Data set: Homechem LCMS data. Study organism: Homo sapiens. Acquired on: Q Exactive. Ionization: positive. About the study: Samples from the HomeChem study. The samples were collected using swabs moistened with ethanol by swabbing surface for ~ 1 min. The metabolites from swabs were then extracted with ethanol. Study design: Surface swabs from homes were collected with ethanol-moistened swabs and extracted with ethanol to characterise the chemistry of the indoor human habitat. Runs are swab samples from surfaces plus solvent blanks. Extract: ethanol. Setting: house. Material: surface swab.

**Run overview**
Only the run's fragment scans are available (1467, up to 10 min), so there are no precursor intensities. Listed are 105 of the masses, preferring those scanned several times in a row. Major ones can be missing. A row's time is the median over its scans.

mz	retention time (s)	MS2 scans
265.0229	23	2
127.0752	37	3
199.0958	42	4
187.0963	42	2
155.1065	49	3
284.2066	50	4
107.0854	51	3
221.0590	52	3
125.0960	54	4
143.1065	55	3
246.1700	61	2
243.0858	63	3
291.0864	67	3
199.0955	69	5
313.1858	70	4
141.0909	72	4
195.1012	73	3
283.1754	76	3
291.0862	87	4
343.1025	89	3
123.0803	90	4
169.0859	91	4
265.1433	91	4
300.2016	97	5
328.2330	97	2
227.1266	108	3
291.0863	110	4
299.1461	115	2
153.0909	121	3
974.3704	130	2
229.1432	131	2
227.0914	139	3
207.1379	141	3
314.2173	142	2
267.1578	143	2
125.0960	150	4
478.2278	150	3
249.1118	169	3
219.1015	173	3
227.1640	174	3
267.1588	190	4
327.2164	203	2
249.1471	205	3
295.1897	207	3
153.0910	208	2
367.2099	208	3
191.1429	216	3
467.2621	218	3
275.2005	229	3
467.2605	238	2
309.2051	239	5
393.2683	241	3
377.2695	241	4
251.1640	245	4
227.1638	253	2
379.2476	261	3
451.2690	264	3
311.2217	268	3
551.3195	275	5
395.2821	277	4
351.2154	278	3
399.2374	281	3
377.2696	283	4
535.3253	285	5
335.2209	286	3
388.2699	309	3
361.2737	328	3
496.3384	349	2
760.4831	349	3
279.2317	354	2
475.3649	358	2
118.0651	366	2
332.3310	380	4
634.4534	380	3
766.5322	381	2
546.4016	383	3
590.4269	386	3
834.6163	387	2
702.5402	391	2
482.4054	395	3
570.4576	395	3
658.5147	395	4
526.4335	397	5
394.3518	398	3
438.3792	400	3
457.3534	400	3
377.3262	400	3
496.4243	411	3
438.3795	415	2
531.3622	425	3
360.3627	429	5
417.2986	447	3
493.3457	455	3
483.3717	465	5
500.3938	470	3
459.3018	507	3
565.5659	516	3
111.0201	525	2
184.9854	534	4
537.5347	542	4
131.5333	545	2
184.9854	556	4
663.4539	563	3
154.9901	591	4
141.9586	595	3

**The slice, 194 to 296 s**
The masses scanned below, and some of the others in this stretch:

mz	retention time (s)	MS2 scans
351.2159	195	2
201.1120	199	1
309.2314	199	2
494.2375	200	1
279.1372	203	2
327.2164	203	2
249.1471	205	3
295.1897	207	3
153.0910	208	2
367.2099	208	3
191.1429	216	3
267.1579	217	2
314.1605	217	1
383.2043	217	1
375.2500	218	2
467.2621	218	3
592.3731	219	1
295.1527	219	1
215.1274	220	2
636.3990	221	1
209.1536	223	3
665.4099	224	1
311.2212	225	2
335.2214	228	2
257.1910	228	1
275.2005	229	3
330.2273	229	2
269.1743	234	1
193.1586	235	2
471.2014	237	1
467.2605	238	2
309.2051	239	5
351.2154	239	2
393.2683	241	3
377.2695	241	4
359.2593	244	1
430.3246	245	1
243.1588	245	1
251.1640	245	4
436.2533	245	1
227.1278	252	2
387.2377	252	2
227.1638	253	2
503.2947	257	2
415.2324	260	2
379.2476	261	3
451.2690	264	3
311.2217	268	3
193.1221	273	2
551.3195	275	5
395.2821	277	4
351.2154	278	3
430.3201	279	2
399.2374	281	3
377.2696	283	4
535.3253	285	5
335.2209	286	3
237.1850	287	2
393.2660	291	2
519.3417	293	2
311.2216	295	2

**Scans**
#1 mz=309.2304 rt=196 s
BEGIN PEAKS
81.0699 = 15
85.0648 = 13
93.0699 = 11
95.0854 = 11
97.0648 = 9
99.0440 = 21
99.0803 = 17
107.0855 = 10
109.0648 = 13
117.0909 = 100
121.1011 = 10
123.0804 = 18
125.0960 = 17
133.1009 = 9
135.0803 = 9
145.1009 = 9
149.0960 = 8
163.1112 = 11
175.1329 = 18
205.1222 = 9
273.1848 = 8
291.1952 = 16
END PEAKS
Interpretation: Fragments with one fitting formula: 145.1009 C11H13+, 133.1009 C10H13+, 117.0909 C6H13O2+, 109.0648 C7H9O+, 107.0855 C8H11+, 99.0803 C6H11O+, 99.0440 C5H7O2+, 97.0648 C6H9O+, 95.0854 C7H11+, 93.0699 C7H9+, 85.0648 C5H9O+, 81.0699 C6H9+.

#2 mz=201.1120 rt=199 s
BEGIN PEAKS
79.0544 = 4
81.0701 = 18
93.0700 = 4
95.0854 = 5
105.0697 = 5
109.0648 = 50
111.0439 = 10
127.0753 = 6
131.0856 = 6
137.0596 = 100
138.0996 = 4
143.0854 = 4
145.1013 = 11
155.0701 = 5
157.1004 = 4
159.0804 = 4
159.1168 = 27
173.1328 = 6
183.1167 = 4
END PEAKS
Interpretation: C10H17O4+; most likely C10H16O4 as [M+H]+. No structure assigned.
Peaks: 79.0544 C6H7+; 81.0701 C6H9+; 93.0700 C7H9+; 95.0854 C7H11+; 105.0697 C8H9+; 109.0648 C7H9O+ loss of C3H8O3; 111.0439 C6H7O2+ loss of C4H10O2; 127.0753 C7H11O2+ loss of C3H6O2; 137.0596 C8H9O2+; 155.0701 C8H11O3+ loss of C2H6O

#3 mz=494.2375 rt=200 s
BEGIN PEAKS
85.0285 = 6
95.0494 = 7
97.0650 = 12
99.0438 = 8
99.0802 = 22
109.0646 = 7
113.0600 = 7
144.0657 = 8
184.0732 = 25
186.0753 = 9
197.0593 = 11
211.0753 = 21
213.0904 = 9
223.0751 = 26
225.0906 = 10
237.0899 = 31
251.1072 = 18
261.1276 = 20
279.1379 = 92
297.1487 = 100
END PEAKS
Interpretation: C25H36NO9+; most likely C25H32O9 as [M+NH4]+. No structure assigned.
Peaks: 85.0285 C4H5O2+; 95.0494 C6H7O+; 97.0650 C6H9O+; 99.0438 C5H7O2+; 99.0802 C6H11O+; 109.0646 C7H9O+; 113.0600 C6H9O2+; 186.0753 C8H12NO4+; 197.0593 C13H9O2+; 211.0753 C14H11O2+; 213.0904 C14H13O2+; 223.0751 C15H11O2+; 225.0906 C15H13O2+; 251.1072 C17H15O2+; 261.1276 C19H17O+; 297.1487 C19H21O3+

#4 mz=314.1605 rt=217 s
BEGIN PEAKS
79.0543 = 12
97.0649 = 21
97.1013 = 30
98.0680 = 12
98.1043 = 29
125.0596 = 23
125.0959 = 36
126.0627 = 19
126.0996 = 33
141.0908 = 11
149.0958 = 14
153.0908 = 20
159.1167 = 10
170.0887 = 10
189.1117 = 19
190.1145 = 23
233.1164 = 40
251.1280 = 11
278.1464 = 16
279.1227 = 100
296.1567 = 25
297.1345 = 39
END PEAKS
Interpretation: Best ion formula, uncertain: C15H24NO6+.
Peaks: 79.0543 C6H7+; 97.0649 C6H9O+; 97.1013 C7H13+; 125.0596 C7H9O2+; 141.0908 C8H13O2+; 149.0958 C10H13O+; 153.0908 C9H13O2+; 159.1167 C12H15+; 189.1117 C9H17O4+; 233.1164 C14H17O3+; 251.1280 C14H19O4+ loss of CH5NO2; 279.1227 C15H19O5+ loss of H2O + NH3

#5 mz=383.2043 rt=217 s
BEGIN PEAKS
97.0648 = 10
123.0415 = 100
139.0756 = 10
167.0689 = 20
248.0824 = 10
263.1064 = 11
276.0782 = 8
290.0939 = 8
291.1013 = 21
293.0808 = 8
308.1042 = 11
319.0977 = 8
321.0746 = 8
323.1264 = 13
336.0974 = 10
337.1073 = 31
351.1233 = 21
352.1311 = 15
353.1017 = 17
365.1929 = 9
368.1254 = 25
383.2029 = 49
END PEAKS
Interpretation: Best ion formula, uncertain: C18H32NaO7+. A better scan would help confirm this.

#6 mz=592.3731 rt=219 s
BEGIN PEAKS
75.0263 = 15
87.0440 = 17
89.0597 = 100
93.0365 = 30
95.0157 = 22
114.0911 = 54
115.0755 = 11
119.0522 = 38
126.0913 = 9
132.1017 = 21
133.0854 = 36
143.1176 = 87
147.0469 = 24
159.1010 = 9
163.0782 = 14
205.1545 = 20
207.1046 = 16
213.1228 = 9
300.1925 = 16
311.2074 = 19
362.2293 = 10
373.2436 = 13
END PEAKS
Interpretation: Fragments with one fitting formula: 143.1176 C7H15N2O+, 132.1017 C6H14NO2+, 126.0913 C7H12NO+, 115.0755 C6H11O2+, 114.0911 C6H12NO+, 89.0597 C4H9O2+, 87.0440 C4H7O2+.

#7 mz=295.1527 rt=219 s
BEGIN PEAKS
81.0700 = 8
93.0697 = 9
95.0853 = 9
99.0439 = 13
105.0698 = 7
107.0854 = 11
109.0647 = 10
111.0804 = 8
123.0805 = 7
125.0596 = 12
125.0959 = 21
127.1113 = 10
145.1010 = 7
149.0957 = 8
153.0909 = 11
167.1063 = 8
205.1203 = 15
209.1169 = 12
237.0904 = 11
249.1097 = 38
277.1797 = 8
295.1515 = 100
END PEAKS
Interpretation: Best ion formula, uncertain: C14H24NaO5+. This ion alone may not settle the call.
Peaks: 81.0700 C6H9+; 93.0697 C7H9+; 95.0853 C7H11+; 99.0439 C5H7O2+; 105.0698 C8H9+; 107.0854 C8H11+; 109.0647 C7H9O+; 111.0804 C7H11O+; 123.0805 C8H11O+; 125.0596 C7H9O2+; 127.1113 C8H15O+; 145.1010 C11H13+; 149.0957 C10H13O+; 153.0909 C9H13O2+; 167.1063 C10H15O2+; 205.1203 C11H18NaO2+ loss of C3H6O3; 209.1169 C12H17O3+; 249.1097 C12H18NaO4+ loss of C2H6O; 295.1515 C14H24NaO5+ precursor

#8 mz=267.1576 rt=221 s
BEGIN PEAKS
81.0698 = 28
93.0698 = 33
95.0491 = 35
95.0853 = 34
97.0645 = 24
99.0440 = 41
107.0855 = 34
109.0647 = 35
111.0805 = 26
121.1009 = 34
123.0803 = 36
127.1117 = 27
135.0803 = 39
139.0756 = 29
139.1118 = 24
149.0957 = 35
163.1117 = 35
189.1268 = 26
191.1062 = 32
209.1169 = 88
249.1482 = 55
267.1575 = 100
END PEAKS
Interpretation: C15H23O4+; most likely C15H22O4 as [M+H]+. No structure assigned.
Peaks: 81.0698 C6H9+; 93.0698 C7H9+; 95.0491 C6H7O+; 95.0853 C7H11+; 97.0645 C6H9O+; 99.0440 C5H7O2+; 107.0855 C8H11+; 109.0647 C7H9O+; 111.0805 C7H11O+; 123.0803 C8H11O+; 127.1117 C8H15O+; 135.0803 C9H11O+; 139.0756 C8H11O2+; 139.1118 C9H15O+; 149.0957 C10H13O+; 163.1117 C11H15O+; 189.1268 C13H17O+ loss of C2H6O3; 191.1062 C12H15O2+ loss of C3H8O2; 209.1169 C12H17O3+ loss of C3H6O; 249.1482 C15H21O3+ loss of H2O; 267.1575 C15H23O4+ precursor

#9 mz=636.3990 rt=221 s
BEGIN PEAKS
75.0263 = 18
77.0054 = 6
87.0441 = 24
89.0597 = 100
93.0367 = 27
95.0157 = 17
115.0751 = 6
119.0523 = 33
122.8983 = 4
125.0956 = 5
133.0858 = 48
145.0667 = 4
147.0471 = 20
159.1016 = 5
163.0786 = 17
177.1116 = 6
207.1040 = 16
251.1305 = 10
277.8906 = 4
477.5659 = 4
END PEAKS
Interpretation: Fragments with one fitting formula: 159.1016 C8H15O3+, 133.0858 C6H13O3+, 115.0751 C6H11O2+, 89.0597 C4H9O2+, 87.0441 C4H7O2+.

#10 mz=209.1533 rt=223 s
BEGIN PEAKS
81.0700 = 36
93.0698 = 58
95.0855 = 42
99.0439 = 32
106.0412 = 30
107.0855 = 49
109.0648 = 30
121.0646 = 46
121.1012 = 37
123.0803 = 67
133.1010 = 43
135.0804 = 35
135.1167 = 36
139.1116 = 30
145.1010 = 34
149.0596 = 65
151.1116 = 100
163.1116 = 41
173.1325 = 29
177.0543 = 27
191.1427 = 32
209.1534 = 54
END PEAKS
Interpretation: C13H21O2+; most likely C13H20O2 as [M+H]+. No structure assigned.
Chance of each structure for C13H20O2 [M+H]+: CC(=O)C=CC12OC1(C)CCCC2(C)C: 40%; hydroxy-beta-ionone, CC(=O)C=CC1=C(C)CC(O)CC1(C)C: 11%; other: 49%
Peaks: 81.0700 C6H9+; 93.0698 C7H9+; 95.0855 C7H11+; 99.0439 C5H7O2+; 106.0412 C7H6O+•; 107.0855 C8H11+; 109.0648 C7H9O+; 121.0646 C8H9O+ loss of C5H12O; 123.0803 C8H11O+ loss of C5H10O; 133.1010 C10H13+ loss of C3H8O2; 135.0804 C9H11O+ loss of C4H10O; 135.1167 C10H15+ loss of C3H6O2; 139.1116 C9H15O+ loss of C4H6O; 145.1010 C11H13+; 151.1116 C10H15O+ loss of C3H6O; 163.1116 C11H15O+ loss of C2H6O; 173.1325 C13H17+ loss of 2 H2O; 191.1427 C13H19O+ loss of H2O; 209.1534 C13H21O2+ precursor

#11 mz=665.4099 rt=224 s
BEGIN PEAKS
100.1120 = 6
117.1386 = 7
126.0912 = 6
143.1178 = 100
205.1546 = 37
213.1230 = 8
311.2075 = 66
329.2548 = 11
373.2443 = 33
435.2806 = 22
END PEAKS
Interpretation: Best ion formula, uncertain: C29H57N6O11+.
Peaks: 100.1120 C6H14N+; 117.1386 C6H17N2+; 126.0912 C7H12NO+; 143.1178 C7H15N2O+; 205.1546 C9H21N2O3+; 213.1230 C10H17N2O3+; 311.2075 C15H27N4O3+; 329.2548 C16H33N4O3+; 373.2443 C17H33N4O5+; 435.2806 C19H39N4O7+

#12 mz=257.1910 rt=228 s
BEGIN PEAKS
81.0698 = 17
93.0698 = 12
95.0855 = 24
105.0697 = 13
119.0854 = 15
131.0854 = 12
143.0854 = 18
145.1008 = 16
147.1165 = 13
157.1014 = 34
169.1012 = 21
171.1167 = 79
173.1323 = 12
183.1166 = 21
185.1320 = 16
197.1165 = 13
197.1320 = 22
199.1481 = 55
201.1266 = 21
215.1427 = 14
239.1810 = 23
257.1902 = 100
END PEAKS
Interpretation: The ion is C18H25O+.
Peaks: 81.0698 C6H9+; 93.0698 C7H9+; 95.0855 C7H11+; 105.0697 C8H9+; 119.0854 C9H11+; 131.0854 C10H11+; 143.0854 C11H11+; 145.1008 C11H13+; 147.1165 C11H15+; 157.1014 C12H13+; 169.1012 C13H13+ loss of C5H12O; 171.1167 C13H15+ loss of C5H10O; 173.1323 C13H17+ loss of C5H8O; 183.1166 C14H15+ loss of C4H10O; 185.1320 C14H17+ loss of C4H8O; 197.1320 C15H17+ loss of C3H8O; 199.1481 C15H19+ loss of C3H6O; 201.1266 C14H17O+ loss of C4H8; 215.1427 C15H19O+ loss of C3H6; 257.1902 C18H25O+ precursor

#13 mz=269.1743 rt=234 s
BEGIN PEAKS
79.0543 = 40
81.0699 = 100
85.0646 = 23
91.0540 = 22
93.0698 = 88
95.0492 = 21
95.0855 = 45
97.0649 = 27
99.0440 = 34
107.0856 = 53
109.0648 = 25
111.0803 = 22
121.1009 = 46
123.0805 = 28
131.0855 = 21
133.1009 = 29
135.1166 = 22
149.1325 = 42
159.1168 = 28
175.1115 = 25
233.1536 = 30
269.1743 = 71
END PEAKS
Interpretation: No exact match. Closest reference: FA 18:2;O3 ([M+H-H2O]+ 311.2217), shifted by -42.0470 (-C3H6). 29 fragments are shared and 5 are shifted. That gives C15H25O4+. The scaffold is a hypothesis.
Peaks: 79.0543 C6H7+; 81.0699 C6H9+; 91.0540 C7H7+; 93.0698 C7H9+; 95.0492 C6H7O+; 95.0855 C7H11+; 97.0649 C6H9O+; 107.0856 C8H11+; 109.0648 C7H9O+; 111.0803 C7H11O+; 123.0805 C8H11O+; 131.0855 C10H11+; 133.1009 C10H13+; 135.1166 C10H15+; 149.1325 C11H17+; 159.1168 C12H15+; 233.1536 C15H21O2+ loss of 2 H2O; 269.1743 C15H25O4+ precursor

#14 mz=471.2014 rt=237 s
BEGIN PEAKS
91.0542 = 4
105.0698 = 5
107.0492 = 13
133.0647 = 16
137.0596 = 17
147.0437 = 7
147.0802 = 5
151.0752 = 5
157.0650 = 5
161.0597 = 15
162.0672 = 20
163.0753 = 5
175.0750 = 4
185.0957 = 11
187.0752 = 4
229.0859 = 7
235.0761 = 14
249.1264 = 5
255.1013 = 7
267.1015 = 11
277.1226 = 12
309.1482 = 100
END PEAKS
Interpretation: Best ion formula, uncertain: C26H31O8+.
Peaks: 91.0542 C7H7+; 105.0698 C8H9+; 107.0492 C7H7O+; 133.0647 C9H9O+; 137.0596 C8H9O2+; 147.0437 C9H7O2+; 147.0802 C10H11O+; 151.0752 C9H11O2+; 157.0650 C11H9O+; 161.0597 C10H9O2+; 162.0672 C10H10O2+•; 163.0753 C10H11O2+; 175.0750 C11H11O2+; 185.0957 C13H13O+; 187.0752 C12H11O2+; 229.0859 C14H13O3+; 235.0761 C16H11O2+; 249.1264 C18H17O+; 255.1013 C16H15O3+; 267.1015 C17H15O3+; 277.1226 C19H17O2+; 309.1482 C20H21O3+

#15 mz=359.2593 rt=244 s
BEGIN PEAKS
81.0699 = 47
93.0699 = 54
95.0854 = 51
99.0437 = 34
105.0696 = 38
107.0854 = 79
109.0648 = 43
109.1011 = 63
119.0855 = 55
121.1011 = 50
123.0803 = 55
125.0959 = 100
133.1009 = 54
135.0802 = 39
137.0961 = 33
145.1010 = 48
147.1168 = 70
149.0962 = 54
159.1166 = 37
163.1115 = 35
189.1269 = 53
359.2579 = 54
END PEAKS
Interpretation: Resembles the [M+H]+ spectrum of Trestolone (CC1C=C2CC(=O)CCC2C2CCC3(C)C(O)CCC3C12, m/z 289.2162); the precursor differs by +C4H6O. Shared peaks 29, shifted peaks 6. That gives C23H34O3 ([M+H]+). The scaffold is a hypothesis.
Peaks: 81.0699 C6H9+; 93.0699 C7H9+; 95.0854 C7H11+; 105.0696 C8H9+; 107.0854 C8H11+; 109.0648 C7H9O+; 109.1011 C8H13+; 119.0855 C9H11+; 123.0803 C8H11O+; 133.1009 C10H13+; 137.0961 C9H13O+; 145.1010 C11H13+; 147.1168 C11H15+; 149.0962 C10H13O+; 159.1166 C12H15+; 163.1115 C11H15O+; 189.1269 C13H17O+; 359.2579 C23H35O3+ precursor

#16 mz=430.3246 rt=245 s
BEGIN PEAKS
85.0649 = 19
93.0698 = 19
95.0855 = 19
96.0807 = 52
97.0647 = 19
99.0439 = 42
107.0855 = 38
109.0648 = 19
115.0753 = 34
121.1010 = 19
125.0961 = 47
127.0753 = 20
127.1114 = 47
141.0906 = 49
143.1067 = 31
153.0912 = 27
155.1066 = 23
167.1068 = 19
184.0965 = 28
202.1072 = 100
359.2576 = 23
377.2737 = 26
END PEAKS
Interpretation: Fragments with one fitting formula: 167.1068 C10H15O2+, 155.1066 C9H15O2+, 153.0912 C9H13O2+, 143.1067 C8H15O2+, 141.0906 C8H13O2+, 127.1114 C8H15O+, 127.0753 C7H11O2+, 115.0753 C6H11O2+, 109.0648 C7H9O+, 107.0855 C8H11+, 99.0439 C5H7O2+, 97.0647 C6H9O+, 96.0807 C6H10N+, 95.0855 C7H11+, 93.0698 C7H9+, 85.0649 C5H9O+.

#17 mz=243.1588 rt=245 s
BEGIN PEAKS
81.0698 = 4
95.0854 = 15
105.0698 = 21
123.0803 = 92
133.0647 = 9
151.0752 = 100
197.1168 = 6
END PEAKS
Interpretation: C13H23O4+; most likely C13H22O4 as [M+H]+. No structure assigned.
Peaks: 81.0698 C6H9+; 95.0854 C7H11+; 105.0698 C8H9+; 123.0803 C8H11O+; 133.0647 C9H9O+; 197.1168 C11H17O3+ loss of C2H6O

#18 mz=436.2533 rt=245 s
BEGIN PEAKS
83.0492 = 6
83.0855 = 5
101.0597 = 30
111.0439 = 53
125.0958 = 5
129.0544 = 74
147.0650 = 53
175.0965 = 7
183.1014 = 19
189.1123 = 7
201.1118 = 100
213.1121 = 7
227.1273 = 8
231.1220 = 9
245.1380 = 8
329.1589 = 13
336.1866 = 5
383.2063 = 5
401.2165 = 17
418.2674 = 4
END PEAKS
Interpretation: [M+NH4]+ of C20H34O9; best candidate, uncertain: (AA-BD)2 linear, O=C(O)CCCCC(=O)OCCCCOC(=O)CCCCC(=O)OCCCCO.
Chance of each structure for C20H34O9 [M+NH4]+: (AA-BD)2 linear, O=C(O)CCCCC(=O)OCCCCOC(=O)CCCCC(=O)OCCCCO: 60%; other: 40%
Peaks: 83.0492 C5H7O+; 83.0855 C6H11+; 101.0597 C5H9O2+; 111.0439 C6H7O2+; 129.0544 C6H9O3+; 147.0650 C6H11O4+; 175.0965 C8H15O4+; 183.1014 C10H15O3+; 189.1123 C9H17O4+; 201.1118 C10H17O4+; 213.1121 C11H17O4+; 227.1273 C12H19O4+; 231.1220 C11H19O5+; 245.1380 C12H21O5+; 383.2063 C20H31O7+ loss of 2 H2O + NH3; 401.2165 C20H33O8+ loss of H2O + NH3

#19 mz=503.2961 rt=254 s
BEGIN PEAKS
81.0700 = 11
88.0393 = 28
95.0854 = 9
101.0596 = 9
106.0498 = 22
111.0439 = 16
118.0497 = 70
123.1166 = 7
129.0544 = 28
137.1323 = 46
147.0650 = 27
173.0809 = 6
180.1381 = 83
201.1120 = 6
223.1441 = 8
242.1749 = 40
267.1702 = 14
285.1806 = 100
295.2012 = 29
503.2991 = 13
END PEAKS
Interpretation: C24H43N2O9+; most likely C24H42N2O9 as [M+H]+. No structure assigned.
Peaks: 81.0700 C6H9+; 88.0393 C3H6NO2+; 95.0854 C7H11+; 101.0596 C5H9O2+; 106.0498 C3H8NO3+; 111.0439 C6H7O2+; 118.0497 C4H8NO3+; 123.1166 C9H15+; 129.0544 C6H9O3+; 137.1323 C10H17+; 147.0650 C6H11O4+; 173.0809 C8H13O4+; 180.1381 C11H18NO+; 201.1120 C10H17O4+; 223.1441 C12H19N2O2+; 242.1749 C13H24NO3+; 267.1702 C14H23N2O3+; 285.1806 C14H25N2O4+; 295.2012 C16H27N2O3+; 503.2991 C24H43N2O9+ precursor

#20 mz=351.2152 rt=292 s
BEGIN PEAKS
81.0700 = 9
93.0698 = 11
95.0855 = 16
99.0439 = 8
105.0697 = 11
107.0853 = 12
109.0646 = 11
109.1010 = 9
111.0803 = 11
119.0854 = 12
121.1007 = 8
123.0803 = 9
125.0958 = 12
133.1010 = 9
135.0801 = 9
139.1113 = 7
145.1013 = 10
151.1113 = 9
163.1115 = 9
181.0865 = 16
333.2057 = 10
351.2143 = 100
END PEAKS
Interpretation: Precursor loses H2O to 333.2057. Tentative formulas, best first: C20H31O5+ 0.87. If C20H31O5+: fragment formulas: 333.2057 C20H29O4+, 181.0865 C10H13O3+, 163.1115 C11H15O+, 151.1113 C10H15O+, 145.1013 C11H13+, 139.1113 C9H15O+, 135.0801 C9H11O+, 133.1010 C10H13+, 123.0803 C8H11O+, 119.0854 C9H11+, 111.0803 C7H11O+, 109.1010 C8H13+, 109.0646 C7H9O+, 107.0853 C8H11+, 105.0697 C8H9+, 99.0439 C5H7O2+, 95.0855 C7H11+, 93.0698 C7H9+, 81.0700 C6H9+.

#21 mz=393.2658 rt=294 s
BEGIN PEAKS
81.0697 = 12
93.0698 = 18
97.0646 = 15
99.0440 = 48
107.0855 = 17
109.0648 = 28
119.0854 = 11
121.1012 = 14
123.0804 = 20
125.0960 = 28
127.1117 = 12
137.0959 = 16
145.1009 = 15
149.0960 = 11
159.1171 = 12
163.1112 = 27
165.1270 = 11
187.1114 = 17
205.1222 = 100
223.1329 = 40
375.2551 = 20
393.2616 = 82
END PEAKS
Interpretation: Best ion formula, uncertain: C23H37O5+.
Peaks: 81.0697 C6H9+; 93.0698 C7H9+; 97.0646 C6H9O+; 99.0440 C5H7O2+; 107.0855 C8H11+; 109.0648 C7H9O+; 119.0854 C9H11+; 123.0804 C8H11O+; 127.1117 C8H15O+; 137.0959 C9H13O+; 145.1009 C11H13+; 149.0960 C10H13O+; 159.1171 C12H15+; 163.1112 C11H15O+; 165.1270 C11H17O+; 187.1114 C13H15O+; 205.1222 C13H17O2+; 223.1329 C13H19O3+; 393.2616 C23H37O5+ precursor

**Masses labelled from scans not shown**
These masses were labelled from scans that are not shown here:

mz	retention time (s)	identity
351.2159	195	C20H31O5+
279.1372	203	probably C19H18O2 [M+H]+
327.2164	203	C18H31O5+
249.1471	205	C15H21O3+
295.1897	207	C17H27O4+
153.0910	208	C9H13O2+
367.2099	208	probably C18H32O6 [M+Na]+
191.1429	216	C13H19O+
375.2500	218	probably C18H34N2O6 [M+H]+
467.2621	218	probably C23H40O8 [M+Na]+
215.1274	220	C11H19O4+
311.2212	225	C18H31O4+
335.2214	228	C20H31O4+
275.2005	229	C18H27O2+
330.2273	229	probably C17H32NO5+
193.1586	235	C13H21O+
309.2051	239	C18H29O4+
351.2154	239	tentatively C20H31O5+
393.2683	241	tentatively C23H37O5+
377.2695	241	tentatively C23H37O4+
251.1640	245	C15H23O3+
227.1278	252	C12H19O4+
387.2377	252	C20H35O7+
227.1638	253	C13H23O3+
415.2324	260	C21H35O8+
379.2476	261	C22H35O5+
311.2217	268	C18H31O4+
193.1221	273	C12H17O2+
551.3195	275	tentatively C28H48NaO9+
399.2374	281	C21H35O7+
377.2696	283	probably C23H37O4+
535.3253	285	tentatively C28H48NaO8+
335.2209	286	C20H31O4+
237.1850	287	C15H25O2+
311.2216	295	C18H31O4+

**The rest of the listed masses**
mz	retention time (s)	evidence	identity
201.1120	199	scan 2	probably C10H16O4 [M+H]+
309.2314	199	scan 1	unlabelled
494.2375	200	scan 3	probably C25H32O9 [M+NH4]+
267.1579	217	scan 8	probably C15H22O4 [M+H]+
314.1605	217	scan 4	tentatively C15H24NO6+
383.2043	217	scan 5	tentatively C18H32NaO7+
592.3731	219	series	likely an ethoxylated polymer, one of a series 44.026 Da apart in neutral mass
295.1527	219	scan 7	tentatively C14H24NaO5+
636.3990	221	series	likely an ethoxylated polymer, one of a series 44.026 Da apart in neutral mass
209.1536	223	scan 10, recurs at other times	probably C13H20O2 [M+H]+ (perhaps background, or a peak's tail)
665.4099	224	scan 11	tentatively C29H57N6O11+
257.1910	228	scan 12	C18H25O+
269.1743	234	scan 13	C15H25O4+
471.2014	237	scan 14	tentatively C26H31O8+
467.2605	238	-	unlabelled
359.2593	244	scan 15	probably C23H34O3 [M+H]+
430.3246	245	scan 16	unlabelled
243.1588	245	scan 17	probably C13H22O4 [M+H]+
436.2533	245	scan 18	tentatively (AA-BD)2 linear, C20H34O9 [M+NH4]+, usually a lab contaminant
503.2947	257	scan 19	probably C24H42N2O9 [M+H]+
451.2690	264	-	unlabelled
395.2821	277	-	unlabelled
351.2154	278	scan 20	unlabelled
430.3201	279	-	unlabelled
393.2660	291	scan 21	tentatively C23H37O5+
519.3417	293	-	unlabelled